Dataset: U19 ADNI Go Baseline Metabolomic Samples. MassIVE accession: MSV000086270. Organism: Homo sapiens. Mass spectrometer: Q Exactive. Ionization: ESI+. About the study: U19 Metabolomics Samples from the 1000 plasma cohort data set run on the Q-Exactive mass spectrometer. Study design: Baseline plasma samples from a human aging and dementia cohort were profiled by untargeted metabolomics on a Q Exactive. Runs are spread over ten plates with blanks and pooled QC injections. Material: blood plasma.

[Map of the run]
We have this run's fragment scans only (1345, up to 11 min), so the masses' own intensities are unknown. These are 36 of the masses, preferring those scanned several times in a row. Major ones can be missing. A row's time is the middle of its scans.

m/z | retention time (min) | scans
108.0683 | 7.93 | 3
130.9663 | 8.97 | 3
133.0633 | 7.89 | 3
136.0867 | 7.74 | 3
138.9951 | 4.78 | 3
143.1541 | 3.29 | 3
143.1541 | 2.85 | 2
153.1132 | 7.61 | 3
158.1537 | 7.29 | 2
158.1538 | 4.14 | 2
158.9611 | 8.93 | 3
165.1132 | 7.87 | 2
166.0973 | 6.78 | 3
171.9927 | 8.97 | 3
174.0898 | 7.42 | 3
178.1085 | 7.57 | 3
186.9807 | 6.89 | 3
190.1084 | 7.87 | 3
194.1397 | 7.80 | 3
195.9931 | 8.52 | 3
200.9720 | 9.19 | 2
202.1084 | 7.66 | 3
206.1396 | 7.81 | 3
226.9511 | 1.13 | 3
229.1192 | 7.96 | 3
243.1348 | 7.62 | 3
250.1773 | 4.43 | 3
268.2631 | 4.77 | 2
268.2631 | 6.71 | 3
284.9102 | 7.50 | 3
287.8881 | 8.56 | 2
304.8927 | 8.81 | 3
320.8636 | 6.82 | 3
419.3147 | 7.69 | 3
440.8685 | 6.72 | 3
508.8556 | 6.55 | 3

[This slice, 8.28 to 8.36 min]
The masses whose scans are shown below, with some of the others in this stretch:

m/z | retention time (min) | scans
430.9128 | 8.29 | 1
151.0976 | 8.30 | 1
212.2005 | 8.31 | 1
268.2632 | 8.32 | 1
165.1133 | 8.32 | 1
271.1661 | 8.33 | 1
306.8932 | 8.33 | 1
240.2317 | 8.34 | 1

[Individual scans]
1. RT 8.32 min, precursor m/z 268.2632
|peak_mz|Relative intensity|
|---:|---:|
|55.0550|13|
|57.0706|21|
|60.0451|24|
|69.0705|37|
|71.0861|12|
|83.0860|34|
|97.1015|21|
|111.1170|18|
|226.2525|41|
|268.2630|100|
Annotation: Tentative composition C17H34NO+.
Fragment ions: 55.0550 = C4H7+; 57.0706 = C4H9+; 60.0451 = C2H6NO+; 69.0705 = C5H9+; 71.0861 = C5H11+; 83.0860 = C6H11+; 97.1015 = C7H13+; 111.1170 = C8H15+; 226.2525 = C15H32N+ (C2H2O lost); 268.2630 = precursor

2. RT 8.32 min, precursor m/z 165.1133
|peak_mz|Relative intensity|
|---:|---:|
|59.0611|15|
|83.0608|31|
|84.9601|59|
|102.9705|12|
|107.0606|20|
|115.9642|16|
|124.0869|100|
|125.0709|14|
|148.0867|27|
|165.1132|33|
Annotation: Tentative composition C8H13N4+.
Fragment ions: 59.0611 = C2H7N2+; 83.0608 = C4H7N2+ (C4H6N2 lost); 107.0606 = C6H7N2+ (C2H6N2 lost); 124.0869 = C6H10N3+ (C2H3N lost); 148.0867 = C8H10N3+ (NH3 lost); 165.1132 = precursor

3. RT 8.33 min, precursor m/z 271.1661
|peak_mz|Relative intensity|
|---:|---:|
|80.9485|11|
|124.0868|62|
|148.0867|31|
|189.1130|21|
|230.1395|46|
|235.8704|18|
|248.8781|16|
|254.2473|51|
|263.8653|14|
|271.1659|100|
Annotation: The ion is C14H19N6+. This ion alone may not settle the call.

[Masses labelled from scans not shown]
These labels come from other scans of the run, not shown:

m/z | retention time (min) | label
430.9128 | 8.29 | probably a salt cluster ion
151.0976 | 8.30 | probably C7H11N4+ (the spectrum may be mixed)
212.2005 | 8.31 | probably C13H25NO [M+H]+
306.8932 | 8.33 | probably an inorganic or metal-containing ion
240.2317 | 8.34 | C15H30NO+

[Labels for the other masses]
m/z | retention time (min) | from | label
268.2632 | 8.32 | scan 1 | tentatively C17H34NO+
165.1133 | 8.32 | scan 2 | tentatively C8H13N4+
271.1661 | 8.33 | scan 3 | probably C14H19N6+